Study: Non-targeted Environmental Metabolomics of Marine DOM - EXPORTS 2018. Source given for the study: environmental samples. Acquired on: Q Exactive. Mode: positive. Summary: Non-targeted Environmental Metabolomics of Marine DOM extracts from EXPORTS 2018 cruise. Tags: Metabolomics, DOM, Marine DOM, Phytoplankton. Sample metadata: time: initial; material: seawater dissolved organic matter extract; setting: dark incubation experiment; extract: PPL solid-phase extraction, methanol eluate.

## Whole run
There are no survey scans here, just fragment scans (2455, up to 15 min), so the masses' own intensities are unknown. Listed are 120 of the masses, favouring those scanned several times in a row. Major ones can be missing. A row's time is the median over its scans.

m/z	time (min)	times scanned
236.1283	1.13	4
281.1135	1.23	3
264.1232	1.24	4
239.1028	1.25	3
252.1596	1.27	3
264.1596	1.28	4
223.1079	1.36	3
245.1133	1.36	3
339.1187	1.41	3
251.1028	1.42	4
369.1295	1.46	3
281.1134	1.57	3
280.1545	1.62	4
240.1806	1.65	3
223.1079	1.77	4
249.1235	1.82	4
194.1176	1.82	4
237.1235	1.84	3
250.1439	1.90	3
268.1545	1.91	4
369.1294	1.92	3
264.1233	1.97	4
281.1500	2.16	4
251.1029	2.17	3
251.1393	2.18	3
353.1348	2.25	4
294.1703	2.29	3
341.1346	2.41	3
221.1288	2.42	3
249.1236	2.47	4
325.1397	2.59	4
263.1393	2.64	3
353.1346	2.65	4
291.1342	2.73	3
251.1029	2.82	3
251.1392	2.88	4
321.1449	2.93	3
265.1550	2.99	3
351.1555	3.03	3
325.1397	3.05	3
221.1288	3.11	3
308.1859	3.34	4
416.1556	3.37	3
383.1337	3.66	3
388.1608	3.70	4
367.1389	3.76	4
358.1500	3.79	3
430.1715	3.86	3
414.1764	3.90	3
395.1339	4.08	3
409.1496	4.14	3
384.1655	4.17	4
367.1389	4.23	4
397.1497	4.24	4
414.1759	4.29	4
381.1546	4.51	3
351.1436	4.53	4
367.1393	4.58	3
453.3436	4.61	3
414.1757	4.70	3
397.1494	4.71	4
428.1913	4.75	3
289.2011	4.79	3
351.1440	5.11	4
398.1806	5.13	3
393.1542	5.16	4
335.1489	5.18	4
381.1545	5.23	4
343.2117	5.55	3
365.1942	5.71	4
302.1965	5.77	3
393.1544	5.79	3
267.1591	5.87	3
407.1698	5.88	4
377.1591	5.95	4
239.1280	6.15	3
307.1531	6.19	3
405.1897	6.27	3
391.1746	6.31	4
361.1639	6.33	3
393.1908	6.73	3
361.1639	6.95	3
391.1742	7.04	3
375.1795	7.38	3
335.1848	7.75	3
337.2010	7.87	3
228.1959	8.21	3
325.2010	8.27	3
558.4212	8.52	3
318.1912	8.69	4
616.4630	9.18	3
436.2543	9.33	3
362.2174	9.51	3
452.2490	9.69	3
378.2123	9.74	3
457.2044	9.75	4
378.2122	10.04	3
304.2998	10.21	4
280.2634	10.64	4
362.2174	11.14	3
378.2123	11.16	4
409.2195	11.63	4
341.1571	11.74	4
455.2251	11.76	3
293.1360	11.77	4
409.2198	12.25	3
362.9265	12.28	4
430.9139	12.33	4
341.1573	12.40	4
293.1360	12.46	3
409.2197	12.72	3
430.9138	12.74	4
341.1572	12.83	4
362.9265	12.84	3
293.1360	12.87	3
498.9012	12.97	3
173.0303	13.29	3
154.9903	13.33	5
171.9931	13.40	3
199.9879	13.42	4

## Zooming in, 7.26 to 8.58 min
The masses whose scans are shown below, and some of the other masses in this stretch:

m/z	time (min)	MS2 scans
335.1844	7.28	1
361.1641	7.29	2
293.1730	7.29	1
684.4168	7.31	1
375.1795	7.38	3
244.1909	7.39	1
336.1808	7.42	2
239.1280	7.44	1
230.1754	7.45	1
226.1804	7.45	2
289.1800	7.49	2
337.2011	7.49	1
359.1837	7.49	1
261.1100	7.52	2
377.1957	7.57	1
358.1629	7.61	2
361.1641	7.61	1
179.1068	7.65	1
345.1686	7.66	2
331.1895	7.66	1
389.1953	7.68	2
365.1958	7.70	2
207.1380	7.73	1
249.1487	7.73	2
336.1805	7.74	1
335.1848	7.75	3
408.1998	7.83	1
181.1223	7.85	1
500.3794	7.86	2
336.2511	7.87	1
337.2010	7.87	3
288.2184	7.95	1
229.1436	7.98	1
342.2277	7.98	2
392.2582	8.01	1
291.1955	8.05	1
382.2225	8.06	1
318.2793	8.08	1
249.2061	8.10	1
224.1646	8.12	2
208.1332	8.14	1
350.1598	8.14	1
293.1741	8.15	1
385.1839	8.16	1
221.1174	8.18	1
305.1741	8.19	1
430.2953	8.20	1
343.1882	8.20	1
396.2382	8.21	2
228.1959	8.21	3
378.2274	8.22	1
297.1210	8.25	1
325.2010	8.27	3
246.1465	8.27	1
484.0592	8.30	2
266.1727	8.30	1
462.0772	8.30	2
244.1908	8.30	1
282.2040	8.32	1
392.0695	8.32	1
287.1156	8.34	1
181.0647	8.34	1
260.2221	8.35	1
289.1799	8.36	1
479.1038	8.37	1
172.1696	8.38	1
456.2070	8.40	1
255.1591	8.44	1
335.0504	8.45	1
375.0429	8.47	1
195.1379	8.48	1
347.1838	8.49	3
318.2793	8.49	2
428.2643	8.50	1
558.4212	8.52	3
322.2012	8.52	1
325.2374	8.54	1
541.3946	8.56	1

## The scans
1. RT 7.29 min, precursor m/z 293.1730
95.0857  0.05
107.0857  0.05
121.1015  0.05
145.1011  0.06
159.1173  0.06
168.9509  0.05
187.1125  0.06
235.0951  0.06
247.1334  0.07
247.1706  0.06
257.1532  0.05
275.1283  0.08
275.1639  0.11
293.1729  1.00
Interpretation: Small ions: 145.1011 C11H13+, 121.1015 C9H13+, 107.0857 C8H11+, 95.0857 C7H11+.

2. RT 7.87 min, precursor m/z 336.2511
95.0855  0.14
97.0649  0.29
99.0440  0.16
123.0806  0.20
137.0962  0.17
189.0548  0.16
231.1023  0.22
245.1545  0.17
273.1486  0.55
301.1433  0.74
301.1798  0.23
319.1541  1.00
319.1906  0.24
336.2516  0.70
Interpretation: Composition C18H35NNaO3+; not identified further. This ion alone may not settle the call. Some main peaks are unassigned, so the spectrum may be mixed.

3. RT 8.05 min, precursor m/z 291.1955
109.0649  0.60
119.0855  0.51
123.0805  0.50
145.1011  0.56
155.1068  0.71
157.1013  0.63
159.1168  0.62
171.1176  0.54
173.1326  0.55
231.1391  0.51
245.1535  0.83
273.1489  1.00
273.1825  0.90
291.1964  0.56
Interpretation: Composition C18H27O3+; not identified further.
Peak formulas, by exact mass: 109.0649 = C7H9O+; 119.0855 = C9H11+; 145.1011 = C11H13+; 155.1068 = C9H15O2+; 157.1013 = C12H13+; 159.1168 = C12H15+; 171.1176 = C13H15+; 173.1326 = C13H17+; 245.1535 = C16H21O2+ loss of C2H6O; 291.1964 = C18H27O3+ precursor

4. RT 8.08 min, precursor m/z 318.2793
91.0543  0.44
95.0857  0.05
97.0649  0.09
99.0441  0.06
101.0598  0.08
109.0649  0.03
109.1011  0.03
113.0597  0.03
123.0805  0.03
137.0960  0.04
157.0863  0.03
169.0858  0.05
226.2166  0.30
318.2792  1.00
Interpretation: Likely formula C21H36NO ([M]+, ion C21H36NO+).
Chance of each structure for C21H36NO [M]+: 10% CC(=O)CCCCCCCCCC[N+](C)(C)Cc1ccccc1 (in silico); 90% not listed
Peak formulas, by exact mass: 91.0543 = C7H7+; 95.0857 = C7H11+; 97.0649 = C6H9O+; 109.0649 = C7H9O+; 109.1011 = C8H13+; 137.0960 = C9H13O+; 226.2166 = C14H28NO+ loss of C7H8; 318.2792 = C21H36NO+ precursor

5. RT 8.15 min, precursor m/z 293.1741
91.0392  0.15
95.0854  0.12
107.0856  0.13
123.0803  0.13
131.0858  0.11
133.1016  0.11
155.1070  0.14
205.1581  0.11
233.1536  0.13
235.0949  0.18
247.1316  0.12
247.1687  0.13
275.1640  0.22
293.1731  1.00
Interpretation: Tentative composition C17H25O4+.
Peak formulas, by exact mass: 91.0392 = C3H7O3+; 95.0854 = C7H11+; 107.0856 = C8H11+; 131.0858 = C10H11+; 133.1016 = C10H13+; 155.1070 = C9H15O2+; 205.1581 = C14H21O+ loss of C3H4O3; 233.1536 = C15H21O2+ loss of C2H4O2; 247.1687 = C16H23O2+ loss of CH2O2; 275.1640 = C17H23O3+ loss of H2O; 293.1731 = C17H25O4+ precursor

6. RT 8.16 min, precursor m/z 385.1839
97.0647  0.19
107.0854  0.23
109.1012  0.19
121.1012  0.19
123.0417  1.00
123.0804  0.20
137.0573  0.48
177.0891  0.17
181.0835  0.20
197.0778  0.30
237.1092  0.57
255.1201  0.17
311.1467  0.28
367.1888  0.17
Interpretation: Tentative composition C17H30NaO8+.
Peak formulas, by exact mass: 97.0647 = C6H9O+; 107.0854 = C8H11+; 109.1012 = C8H13+; 121.1012 = C9H13+; 123.0417 = C5H8NaO2+; 137.0573 = C6H10NaO2+; 177.0891 = C9H14NaO2+; 181.0835 = C8H14NaO3+; 197.0778 = C8H14NaO4+; 237.1092 = C11H18NaO4+; 255.1201 = C11H20NaO5+; 311.1467 = C14H24NaO6+ loss of C3H6O2

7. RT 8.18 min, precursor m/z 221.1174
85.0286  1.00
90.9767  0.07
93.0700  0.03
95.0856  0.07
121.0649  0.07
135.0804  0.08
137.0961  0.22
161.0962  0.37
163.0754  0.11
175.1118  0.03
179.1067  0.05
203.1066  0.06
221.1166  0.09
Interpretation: Composition C13H17O3+; not identified further.
Peak formulas, by exact mass: 85.0286 = C4H5O2+; 95.0856 = C7H11+; 121.0649 = C8H9O+; 135.0804 = C9H11O+ loss of C4H6O2; 137.0961 = C9H13O+ loss of C4H4O2; 161.0962 = C11H13O+ loss of C2H4O2; 163.0754 = C10H11O2+ loss of C3H6O; 179.1067 = C11H15O2+ loss of C2H2O; 203.1066 = C13H15O2+ loss of H2O; 221.1166 = C13H17O3+ precursor

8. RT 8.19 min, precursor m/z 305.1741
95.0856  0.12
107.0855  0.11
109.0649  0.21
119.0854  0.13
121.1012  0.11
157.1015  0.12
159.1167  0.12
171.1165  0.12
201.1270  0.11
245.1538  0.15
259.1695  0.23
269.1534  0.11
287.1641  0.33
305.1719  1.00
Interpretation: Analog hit: parthenolide | C=C1C(=O)OC2C1CCC(C)=CCCC1(C)OC21 | [M+H]+ | delta +56.0262 | +C3H4O. So [M+H]+ of C18H24O4. The scaffold is a hypothesis.
Peak formulas, by exact mass: 95.0856 = C7H11+; 107.0855 = C8H11+; 109.0649 = C7H9O+; 119.0854 = C9H11+; 121.1012 = C9H13+; 157.1015 = C12H13+; 159.1167 = C12H15+; 171.1165 = C13H15+; 201.1270 = C14H17O+; 245.1538 = C16H21O2+ loss of C2H4O2; 259.1695 = C17H23O2+ loss of CH2O2; 269.1534 = C18H21O2+ loss of 2 H2O; 287.1641 = C18H23O3+ loss of H2O; 305.1719 = C18H25O4+ precursor

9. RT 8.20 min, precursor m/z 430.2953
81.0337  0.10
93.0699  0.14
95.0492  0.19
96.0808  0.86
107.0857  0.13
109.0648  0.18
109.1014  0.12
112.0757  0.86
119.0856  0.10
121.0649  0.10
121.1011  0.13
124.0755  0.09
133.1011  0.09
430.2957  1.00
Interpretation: Composition C26H40NO4+; not identified further.
Peak formulas, by exact mass: 81.0337 = C5H5O+; 93.0699 = C7H9+; 95.0492 = C6H7O+; 96.0808 = C6H10N+; 107.0857 = C8H11+; 109.0648 = C7H9O+; 109.1014 = C8H13+; 112.0757 = C6H10NO+; 119.0856 = C9H11+; 121.0649 = C8H9O+; 121.1011 = C9H13+; 124.0755 = C7H10NO+; 133.1011 = C10H13+; 430.2957 = C26H40NO4+ precursor

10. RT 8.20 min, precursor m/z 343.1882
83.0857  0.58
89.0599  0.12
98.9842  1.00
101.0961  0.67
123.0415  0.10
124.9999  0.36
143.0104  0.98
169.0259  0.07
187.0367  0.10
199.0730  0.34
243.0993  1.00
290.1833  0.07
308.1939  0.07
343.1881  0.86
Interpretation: Tentatively bis(2-butoxyethyl) 2-hydroxyethyl phosphate, CCCCOCCOP(=O)(OCCO)OCCOCCCC (C14H31O7P, [M+H]+).
Chance of each structure for C14H31O7P [M+H]+: 62% bis(2-butoxyethyl) 2-hydroxyethyl phosphate, CCCCOCCOP(=O)(OCCO)OCCOCCCC; 5% CCCCOCCOCCOP(=O)(O)OCCOCCCC (in silico); 33% not listed
Peak formulas, by exact mass: 83.0857 = C6H11+; 89.0599 = C4H9O2+; 98.9842 = H4O4P+; 101.0961 = C6H13O+; 124.9999 = C2H6O4P+; 143.0104 = C2H8O5P+; 169.0259 = C4H10O5P+; 187.0367 = C4H12O6P+; 199.0730 = C6H16O5P+; 243.0993 = C8H20O6P+; 343.1881 = C14H32O7P+ precursor

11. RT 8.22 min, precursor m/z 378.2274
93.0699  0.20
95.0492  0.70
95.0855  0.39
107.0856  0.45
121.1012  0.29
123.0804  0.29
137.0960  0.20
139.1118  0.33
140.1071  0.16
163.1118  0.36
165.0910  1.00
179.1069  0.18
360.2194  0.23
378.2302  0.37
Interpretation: Composition C21H32NO5+; not identified further.
Peak formulas, by exact mass: 93.0699 = C7H9+; 95.0492 = C6H7O+; 95.0855 = C7H11+; 107.0856 = C8H11+; 121.1012 = C9H13+; 137.0960 = C9H13O+; 139.1118 = C9H15O+; 140.1071 = C8H14NO+; 163.1118 = C11H15O+; 165.0910 = C10H13O2+; 179.1069 = C11H15O2+; 378.2302 = C21H32NO5+ precursor

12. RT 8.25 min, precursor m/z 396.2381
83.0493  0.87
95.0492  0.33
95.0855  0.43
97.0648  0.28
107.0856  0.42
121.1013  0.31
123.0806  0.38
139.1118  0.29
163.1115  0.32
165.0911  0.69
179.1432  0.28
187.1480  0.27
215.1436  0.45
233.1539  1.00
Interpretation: Composition C21H34NO6+; not identified further.
Peak formulas, by exact mass: 83.0493 = C5H7O+; 95.0492 = C6H7O+; 95.0855 = C7H11+; 97.0648 = C6H9O+; 107.0856 = C8H11+; 121.1013 = C9H13+; 139.1118 = C9H15O+; 163.1115 = C11H15O+; 165.0911 = C10H13O2+; 179.1432 = C12H19O+; 187.1480 = C14H19+; 215.1436 = C15H19O+; 233.1539 = C15H21O2+

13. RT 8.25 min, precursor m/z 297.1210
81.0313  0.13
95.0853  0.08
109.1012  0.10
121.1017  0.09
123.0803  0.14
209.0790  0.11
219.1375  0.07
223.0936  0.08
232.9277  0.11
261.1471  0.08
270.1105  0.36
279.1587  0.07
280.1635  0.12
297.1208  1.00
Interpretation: Tentative composition C15H18N2NaO3+.
Peak formulas, by exact mass: 81.0313 = C3H6NaO+; 95.0853 = C7H11+; 109.1012 = C8H13+; 121.1017 = C9H13+; 270.1105 = C14H17NNaO3+ loss of HCN; 297.1208 = C15H18N2NaO3+ precursor

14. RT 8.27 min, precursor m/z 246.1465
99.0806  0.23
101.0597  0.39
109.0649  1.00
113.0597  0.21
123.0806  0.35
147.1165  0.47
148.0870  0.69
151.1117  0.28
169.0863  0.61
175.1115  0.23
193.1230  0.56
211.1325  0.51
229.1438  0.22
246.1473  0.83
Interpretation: Tentative composition C13H21NNaO2+.
Peak formulas, by exact mass: 99.0806 = C6H11O+; 101.0597 = C5H9O2+; 109.0649 = C7H9O+; 113.0597 = C6H9O2+; 147.1165 = C11H15+ loss of C2H6NNaO2; 151.1117 = C10H15O+ loss of C3H6NNaO; 175.1115 = C12H15O+; 193.1230 = C12H17O2+ loss of CH4NNa; 229.1438 = C13H20NNaO+•; 246.1473 = C13H21NNaO2+ precursor

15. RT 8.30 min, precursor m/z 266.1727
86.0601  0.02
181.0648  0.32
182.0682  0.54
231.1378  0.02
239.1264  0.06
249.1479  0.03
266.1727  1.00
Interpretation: Composition C13H25NNaO3+; not identified further. This ion alone may not settle the call.

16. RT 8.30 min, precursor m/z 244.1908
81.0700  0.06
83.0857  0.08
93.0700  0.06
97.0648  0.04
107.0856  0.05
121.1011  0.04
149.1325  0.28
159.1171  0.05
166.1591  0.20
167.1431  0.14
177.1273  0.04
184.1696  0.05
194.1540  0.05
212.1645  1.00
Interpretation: Likely formula C13H25NO3 ([M+H]+, ion C13H26NO3+).
Peak formulas, by exact mass: 81.0700 = C6H9+; 83.0857 = C6H11+; 93.0700 = C7H9+; 107.0856 = C8H11+; 121.1011 = C9H13+; 149.1325 = C11H17+; 159.1171 = C12H15+; 166.1591 = C11H20N+ loss of C2H6O3; 167.1431 = C11H19O+ loss of C2H7NO2; 177.1273 = C12H17O+; 184.1696 = C11H22NO+ loss of C2H4O2; 194.1540 = C12H20NO+; 212.1645 = C12H22NO2+ loss of CH4O

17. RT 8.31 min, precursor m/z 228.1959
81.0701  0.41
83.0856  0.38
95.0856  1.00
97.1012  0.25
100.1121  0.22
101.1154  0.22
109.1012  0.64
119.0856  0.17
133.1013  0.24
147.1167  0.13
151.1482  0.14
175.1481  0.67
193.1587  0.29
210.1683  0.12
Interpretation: Composition C13H26NO2+; not identified further.
Peak formulas, by exact mass: 81.0701 = C6H9+; 83.0856 = C6H11+; 95.0856 = C7H11+; 97.1012 = C7H13+; 100.1121 = C6H14N+; 109.1012 = C8H13+; 119.0856 = C9H11+; 133.1013 = C10H13+; 147.1167 = C11H15+; 151.1482 = C11H19+ loss of C2H7NO2; 175.1481 = C13H19+ loss of 2 H2O + NH3; 193.1587 = C13H21O+ loss of H2O + NH3

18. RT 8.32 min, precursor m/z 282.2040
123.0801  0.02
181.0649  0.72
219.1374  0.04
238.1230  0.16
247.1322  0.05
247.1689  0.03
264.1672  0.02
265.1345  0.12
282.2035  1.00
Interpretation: Composition C14H29NNaO3+; not identified further. This ion alone may not settle the call.

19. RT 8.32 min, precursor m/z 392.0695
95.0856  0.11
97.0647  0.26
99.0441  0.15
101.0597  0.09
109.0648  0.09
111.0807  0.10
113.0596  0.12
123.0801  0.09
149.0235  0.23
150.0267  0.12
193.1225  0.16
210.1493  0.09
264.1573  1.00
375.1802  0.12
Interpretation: Small ions: 113.0596 C6H9O2+, 111.0807 C7H11O+, 109.0648 C7H9O+, 101.0597 C5H9O2+, 99.0441 C5H7O2+, 97.0647 C6H9O+, 95.0856 C7H11+.

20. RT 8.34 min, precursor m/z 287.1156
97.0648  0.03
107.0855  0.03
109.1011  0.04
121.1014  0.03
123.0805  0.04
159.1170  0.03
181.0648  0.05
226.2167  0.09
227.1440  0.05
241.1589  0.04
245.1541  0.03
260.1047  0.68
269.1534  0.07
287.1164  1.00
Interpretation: Likely formula C17H16N2O ([M+Na]+, ion C17H16N2NaO+). This ion alone may not settle the call.
Peak formulas, by exact mass: 97.0648 = C6H9O+; 107.0855 = C8H11+; 121.1014 = C9H13+; 181.0648 = C13H9O+; 260.1047 = C16H15NNaO+ loss of HCN; 287.1164 = C17H16N2NaO+ precursor

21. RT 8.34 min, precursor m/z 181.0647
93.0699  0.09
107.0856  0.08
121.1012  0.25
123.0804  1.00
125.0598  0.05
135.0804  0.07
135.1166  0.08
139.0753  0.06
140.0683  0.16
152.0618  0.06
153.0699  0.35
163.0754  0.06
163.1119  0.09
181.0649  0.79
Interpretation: Tentative composition C13H9O+. Some main peaks are unassigned, so the spectrum may be mixed.

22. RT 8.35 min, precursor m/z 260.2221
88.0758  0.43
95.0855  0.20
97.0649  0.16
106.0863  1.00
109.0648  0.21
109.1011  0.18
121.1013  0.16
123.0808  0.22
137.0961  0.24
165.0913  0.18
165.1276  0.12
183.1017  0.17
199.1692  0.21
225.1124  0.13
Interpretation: Composition C14H30NO3+; not identified further.
Peak formulas, by exact mass: 88.0758 = C4H10NO+; 95.0855 = C7H11+; 97.0649 = C6H9O+; 106.0863 = C4H12NO2+; 109.0648 = C7H9O+; 109.1011 = C8H13+; 121.1013 = C9H13+; 137.0961 = C9H13O+; 165.1276 = C11H17O+; 199.1692 = C12H23O2+ loss of C2H7NO

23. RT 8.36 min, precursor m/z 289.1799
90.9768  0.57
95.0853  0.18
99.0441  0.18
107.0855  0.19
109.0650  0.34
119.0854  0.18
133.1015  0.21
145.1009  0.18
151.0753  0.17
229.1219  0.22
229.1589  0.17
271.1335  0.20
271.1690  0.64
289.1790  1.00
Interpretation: Composition C18H25O3+; not identified further.
Peak formulas, by exact mass: 95.0853 = C7H11+; 99.0441 = C5H7O2+; 107.0855 = C8H11+; 109.0650 = C7H9O+; 119.0854 = C9H11+; 133.1015 = C10H13+; 145.1009 = C11H13+; 151.0753 = C9H11O2+; 229.1219 = C15H17O2+ loss of C3H8O; 229.1589 = C16H21O+ loss of C2H4O2; 271.1690 = C18H23O2+ loss of H2O; 289.1790 = C18H25O3+ precursor

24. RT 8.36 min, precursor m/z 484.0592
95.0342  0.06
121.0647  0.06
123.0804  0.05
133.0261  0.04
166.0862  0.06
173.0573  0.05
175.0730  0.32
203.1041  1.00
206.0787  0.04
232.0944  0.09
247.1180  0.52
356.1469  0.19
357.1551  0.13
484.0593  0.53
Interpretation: Small ions: 166.0862 C9H12NO2+, 121.0647 C8H9O+.

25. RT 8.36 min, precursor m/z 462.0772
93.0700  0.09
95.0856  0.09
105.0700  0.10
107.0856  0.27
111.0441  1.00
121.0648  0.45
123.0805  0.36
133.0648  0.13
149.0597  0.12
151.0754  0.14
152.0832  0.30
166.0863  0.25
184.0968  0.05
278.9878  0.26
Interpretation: Small ions: 166.0863 C9H12NO2+, 151.0754 C9H11O2+, 121.0648 C8H9O+, 111.0441 C6H7O2+, 107.0856 C8H11+, 105.0700 C8H9+, 95.0856 C7H11+, 93.0700 C7H9+. Candidate ion formulas, none certain: C15H22NNaO12P+, score 0.23.

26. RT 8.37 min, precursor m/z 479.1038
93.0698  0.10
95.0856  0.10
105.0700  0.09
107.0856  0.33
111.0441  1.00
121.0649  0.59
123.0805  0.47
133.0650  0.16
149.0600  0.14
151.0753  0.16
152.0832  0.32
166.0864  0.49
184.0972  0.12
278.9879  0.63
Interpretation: Small ions: 166.0864 C9H12NO2+, 151.0753 C9H11O2+, 121.0649 C8H9O+, 111.0441 C6H7O2+, 107.0856 C8H11+, 105.0700 C8H9+, 95.0856 C7H11+, 93.0698 C7H9+. Candidate ion formulas, none certain: C19H19N4O11+, score 0.29.

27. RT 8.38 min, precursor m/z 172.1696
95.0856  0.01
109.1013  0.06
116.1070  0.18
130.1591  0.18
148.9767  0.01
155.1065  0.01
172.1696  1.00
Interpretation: Likely formula C10H21NO ([M+H]+, ion C10H22NO+).
Chance of each structure for C10H21NO [M+H]+: 14% N,N-Dibutylacetamide, CCCCN(CCCC)C(C)=O; 86% not listed
Peak formulas, by exact mass: 109.1013 = C8H13+; 116.1070 = C6H14NO+ loss of C4H8; 130.1591 = C8H20N+ loss of C2H2O; 172.1696 = C10H22NO+ precursor

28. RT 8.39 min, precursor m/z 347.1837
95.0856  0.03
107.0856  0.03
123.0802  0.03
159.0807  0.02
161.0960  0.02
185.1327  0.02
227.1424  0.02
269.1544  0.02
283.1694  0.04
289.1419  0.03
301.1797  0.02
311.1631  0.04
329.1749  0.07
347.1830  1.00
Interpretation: Losses from the precursor: 2 H2O to 311.1631. Small ions: 107.0856 C8H11+, 95.0856 C7H11+.

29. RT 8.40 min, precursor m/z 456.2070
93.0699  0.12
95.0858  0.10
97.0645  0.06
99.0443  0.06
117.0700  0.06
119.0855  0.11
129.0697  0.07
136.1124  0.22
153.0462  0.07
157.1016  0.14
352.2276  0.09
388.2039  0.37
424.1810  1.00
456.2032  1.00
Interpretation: Losses from the precursor: CH4O to 424.1810. Small ions: 157.1016 C12H13+, 136.1124 C9H14N+, 129.0697 C10H9+, 119.0855 C9H11+, 117.0700 C9H9+, 99.0443 C5H7O2+, 97.0645 C6H9O+, 95.0858 C7H11+, 93.0699 C7H9+.

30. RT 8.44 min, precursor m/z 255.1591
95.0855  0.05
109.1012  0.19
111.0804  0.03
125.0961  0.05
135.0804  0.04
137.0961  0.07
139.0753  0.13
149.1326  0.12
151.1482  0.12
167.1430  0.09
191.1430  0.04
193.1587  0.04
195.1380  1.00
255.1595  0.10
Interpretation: Composition C14H23O4+; not identified further.
Peak formulas, by exact mass: 95.0855 = C7H11+; 109.1012 = C8H13+; 125.0961 = C8H13O+; 135.0804 = C9H11O+; 137.0961 = C9H13O+; 139.0753 = C8H11O2+; 149.1326 = C11H17+; 151.1482 = C11H19+; 167.1430 = C11H19O+ loss of C3H4O3; 191.1430 = C13H19O+ loss of CH2O2 + H2O; 195.1380 = C12H19O2+ loss of C2H4O2; 255.1595 = C14H23O4+ precursor

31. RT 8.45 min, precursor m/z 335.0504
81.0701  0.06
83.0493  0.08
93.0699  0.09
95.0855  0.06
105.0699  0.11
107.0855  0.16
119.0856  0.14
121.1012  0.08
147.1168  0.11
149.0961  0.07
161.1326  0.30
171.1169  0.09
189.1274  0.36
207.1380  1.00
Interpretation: Small ions: 121.1012 C9H13+, 119.0856 C9H11+, 107.0855 C8H11+, 105.0699 C8H9+, 95.0855 C7H11+, 93.0699 C7H9+, 83.0493 C5H7O+, 81.0701 C6H9+.

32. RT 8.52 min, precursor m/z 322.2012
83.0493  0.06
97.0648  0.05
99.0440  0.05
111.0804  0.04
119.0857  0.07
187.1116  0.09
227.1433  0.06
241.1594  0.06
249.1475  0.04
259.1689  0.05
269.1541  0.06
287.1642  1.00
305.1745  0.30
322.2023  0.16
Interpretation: Likely formula C18H24O4 ([M+NH4]+, ion C18H28NO4+).
Chance of each structure for C18H24O4 [M+NH4]+: 14% CC1=CC(=O)C(C)(CCC(=O)O)C2C3CC4CC12CC4(C)O3; 13% CC(C=CC1(O)C(C)=C(C2CC2)C(=O)CC1(C)C)=CC(=O)O; 6% C=CCC1=C(C)C(O)(C=CC(C)=CC(=O)O)C(C)(C)CC1=O; 6% CC12CCC34CC3(CC(=O)O)C(=O)CCC4C1(C)CCC2=O; 61% not listed
Peak formulas, by exact mass: 83.0493 = C5H7O+; 97.0648 = C6H9O+; 99.0440 = C5H7O2+; 111.0804 = C7H11O+; 119.0857 = C9H11+; 187.1116 = C13H15O+; 227.1433 = C16H19O+; 241.1594 = C17H21O+; 259.1689 = C17H23O2+ loss of CH5NO2; 269.1541 = C18H21O2+ loss of 2 H2O + NH3; 287.1642 = C18H23O3+ loss of H2O + NH3; 305.1745 = C18H25O4+ loss of NH3; 322.2023 = C18H28NO4+ precursor

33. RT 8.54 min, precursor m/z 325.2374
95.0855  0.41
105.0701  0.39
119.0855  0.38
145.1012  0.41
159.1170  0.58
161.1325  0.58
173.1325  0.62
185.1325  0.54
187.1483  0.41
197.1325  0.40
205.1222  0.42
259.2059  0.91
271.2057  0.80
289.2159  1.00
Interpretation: Composition C19H33O4+; not identified further.
Peak formulas, by exact mass: 95.0855 = C7H11+; 105.0701 = C8H9+; 119.0855 = C9H11+; 145.1012 = C11H13+; 159.1170 = C12H15+; 161.1325 = C12H17+; 173.1325 = C13H17+; 259.2059 = C18H27O+; 271.2057 = C19H27O+ loss of 3 H2O; 289.2159 = C19H29O2+ loss of 2 H2O

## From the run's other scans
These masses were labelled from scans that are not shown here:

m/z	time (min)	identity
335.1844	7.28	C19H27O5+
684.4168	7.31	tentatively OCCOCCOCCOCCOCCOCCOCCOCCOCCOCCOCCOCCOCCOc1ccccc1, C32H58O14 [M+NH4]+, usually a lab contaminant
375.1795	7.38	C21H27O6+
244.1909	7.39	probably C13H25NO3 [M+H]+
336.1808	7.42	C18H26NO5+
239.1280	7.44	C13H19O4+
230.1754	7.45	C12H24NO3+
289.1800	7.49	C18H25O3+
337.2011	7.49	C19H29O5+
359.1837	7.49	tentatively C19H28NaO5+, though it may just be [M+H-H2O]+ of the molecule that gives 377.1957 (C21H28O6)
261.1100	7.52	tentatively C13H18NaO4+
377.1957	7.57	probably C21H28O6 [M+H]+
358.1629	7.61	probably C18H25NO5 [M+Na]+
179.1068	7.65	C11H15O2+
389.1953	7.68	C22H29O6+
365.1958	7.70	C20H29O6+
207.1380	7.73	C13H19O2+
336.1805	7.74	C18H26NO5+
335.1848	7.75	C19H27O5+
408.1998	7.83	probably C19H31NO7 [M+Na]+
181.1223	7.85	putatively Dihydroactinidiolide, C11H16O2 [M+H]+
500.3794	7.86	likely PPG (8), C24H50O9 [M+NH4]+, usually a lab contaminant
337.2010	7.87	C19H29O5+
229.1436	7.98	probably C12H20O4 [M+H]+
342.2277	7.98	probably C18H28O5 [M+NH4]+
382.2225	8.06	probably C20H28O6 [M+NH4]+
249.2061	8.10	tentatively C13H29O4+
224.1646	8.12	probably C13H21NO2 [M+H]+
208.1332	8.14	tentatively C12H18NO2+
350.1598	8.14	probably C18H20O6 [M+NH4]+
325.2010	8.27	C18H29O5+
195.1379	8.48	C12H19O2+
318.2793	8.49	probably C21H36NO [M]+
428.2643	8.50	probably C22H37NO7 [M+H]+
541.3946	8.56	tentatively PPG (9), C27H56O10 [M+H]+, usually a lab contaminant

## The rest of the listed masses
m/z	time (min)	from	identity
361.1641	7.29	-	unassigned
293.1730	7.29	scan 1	unassigned
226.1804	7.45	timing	probably [M+H-H2O]+ of the molecule that gives 244.1909 (C13H25NO3)
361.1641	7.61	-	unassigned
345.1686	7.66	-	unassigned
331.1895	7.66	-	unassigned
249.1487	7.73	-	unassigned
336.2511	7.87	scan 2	probably C18H35NNaO3+ (the spectrum may be mixed)
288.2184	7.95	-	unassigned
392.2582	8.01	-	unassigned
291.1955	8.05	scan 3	C18H27O3+
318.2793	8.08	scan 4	probably C21H36NO [M]+
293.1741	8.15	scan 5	tentatively C17H25O4+
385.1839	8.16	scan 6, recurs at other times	tentatively C17H30NaO8+ (perhaps background, or a peak's tail)
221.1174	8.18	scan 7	C13H17O3+
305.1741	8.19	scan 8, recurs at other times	probably C18H24O4 [M+H]+ (perhaps background, or a peak's tail)
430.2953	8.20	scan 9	C26H40NO4+
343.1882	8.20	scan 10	tentatively bis(2-butoxyethyl) 2-hydroxyethyl phosphate, C14H31O7P [M+H]+, usually a lab contaminant
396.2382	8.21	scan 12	C21H34NO6+
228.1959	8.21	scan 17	C13H26NO2+
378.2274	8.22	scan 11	C21H32NO5+
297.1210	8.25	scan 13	tentatively C15H18N2NaO3+
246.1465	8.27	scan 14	tentatively C13H21NNaO2+
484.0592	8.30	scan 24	unassigned
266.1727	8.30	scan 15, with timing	probably [M+Na]+ of the molecule that gives 244.1908 (C13H25NO3)
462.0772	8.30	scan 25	unassigned
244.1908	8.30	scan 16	probably C13H25NO3 [M+H]+
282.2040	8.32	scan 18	probably C14H29NNaO3+
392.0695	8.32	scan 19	unassigned
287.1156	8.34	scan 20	probably C17H16N2O [M+Na]+
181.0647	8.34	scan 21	tentatively C13H9O+ (the spectrum may be mixed)
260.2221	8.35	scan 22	C14H30NO3+
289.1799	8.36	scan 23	C18H25O3+
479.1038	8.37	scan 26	unassigned
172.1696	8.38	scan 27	probably C10H21NO [M+H]+
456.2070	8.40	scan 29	unassigned
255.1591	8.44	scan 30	C14H23O4+
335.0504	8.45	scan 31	unassigned
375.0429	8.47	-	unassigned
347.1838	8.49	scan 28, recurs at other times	unassigned (perhaps background, or a peak's tail)
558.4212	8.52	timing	probably [M+NH4]+ of the molecule that gives 541.3946 (tentatively PPG (9)), usually a lab contaminant
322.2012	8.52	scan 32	probably C18H24O4 [M+NH4]+
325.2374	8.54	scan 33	C19H33O4+

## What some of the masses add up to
- At 7.39 min, 2 masses probably come from one molecule, C13H25NO3: 244.1909 [M+H]+ and 226.1804 [M+H-H2O]+.
- At 8.30 min, 2 masses probably come from one molecule, C13H25NO3: 244.1908 [M+H]+ and 266.1727 [M+Na]+.
- At 8.56 min, 2 masses probably come from one molecule, tentatively PPG (9) (C27H56O10), usually a lab contaminant: 541.3946 [M+H]+ and 558.4212 [M+NH4]+.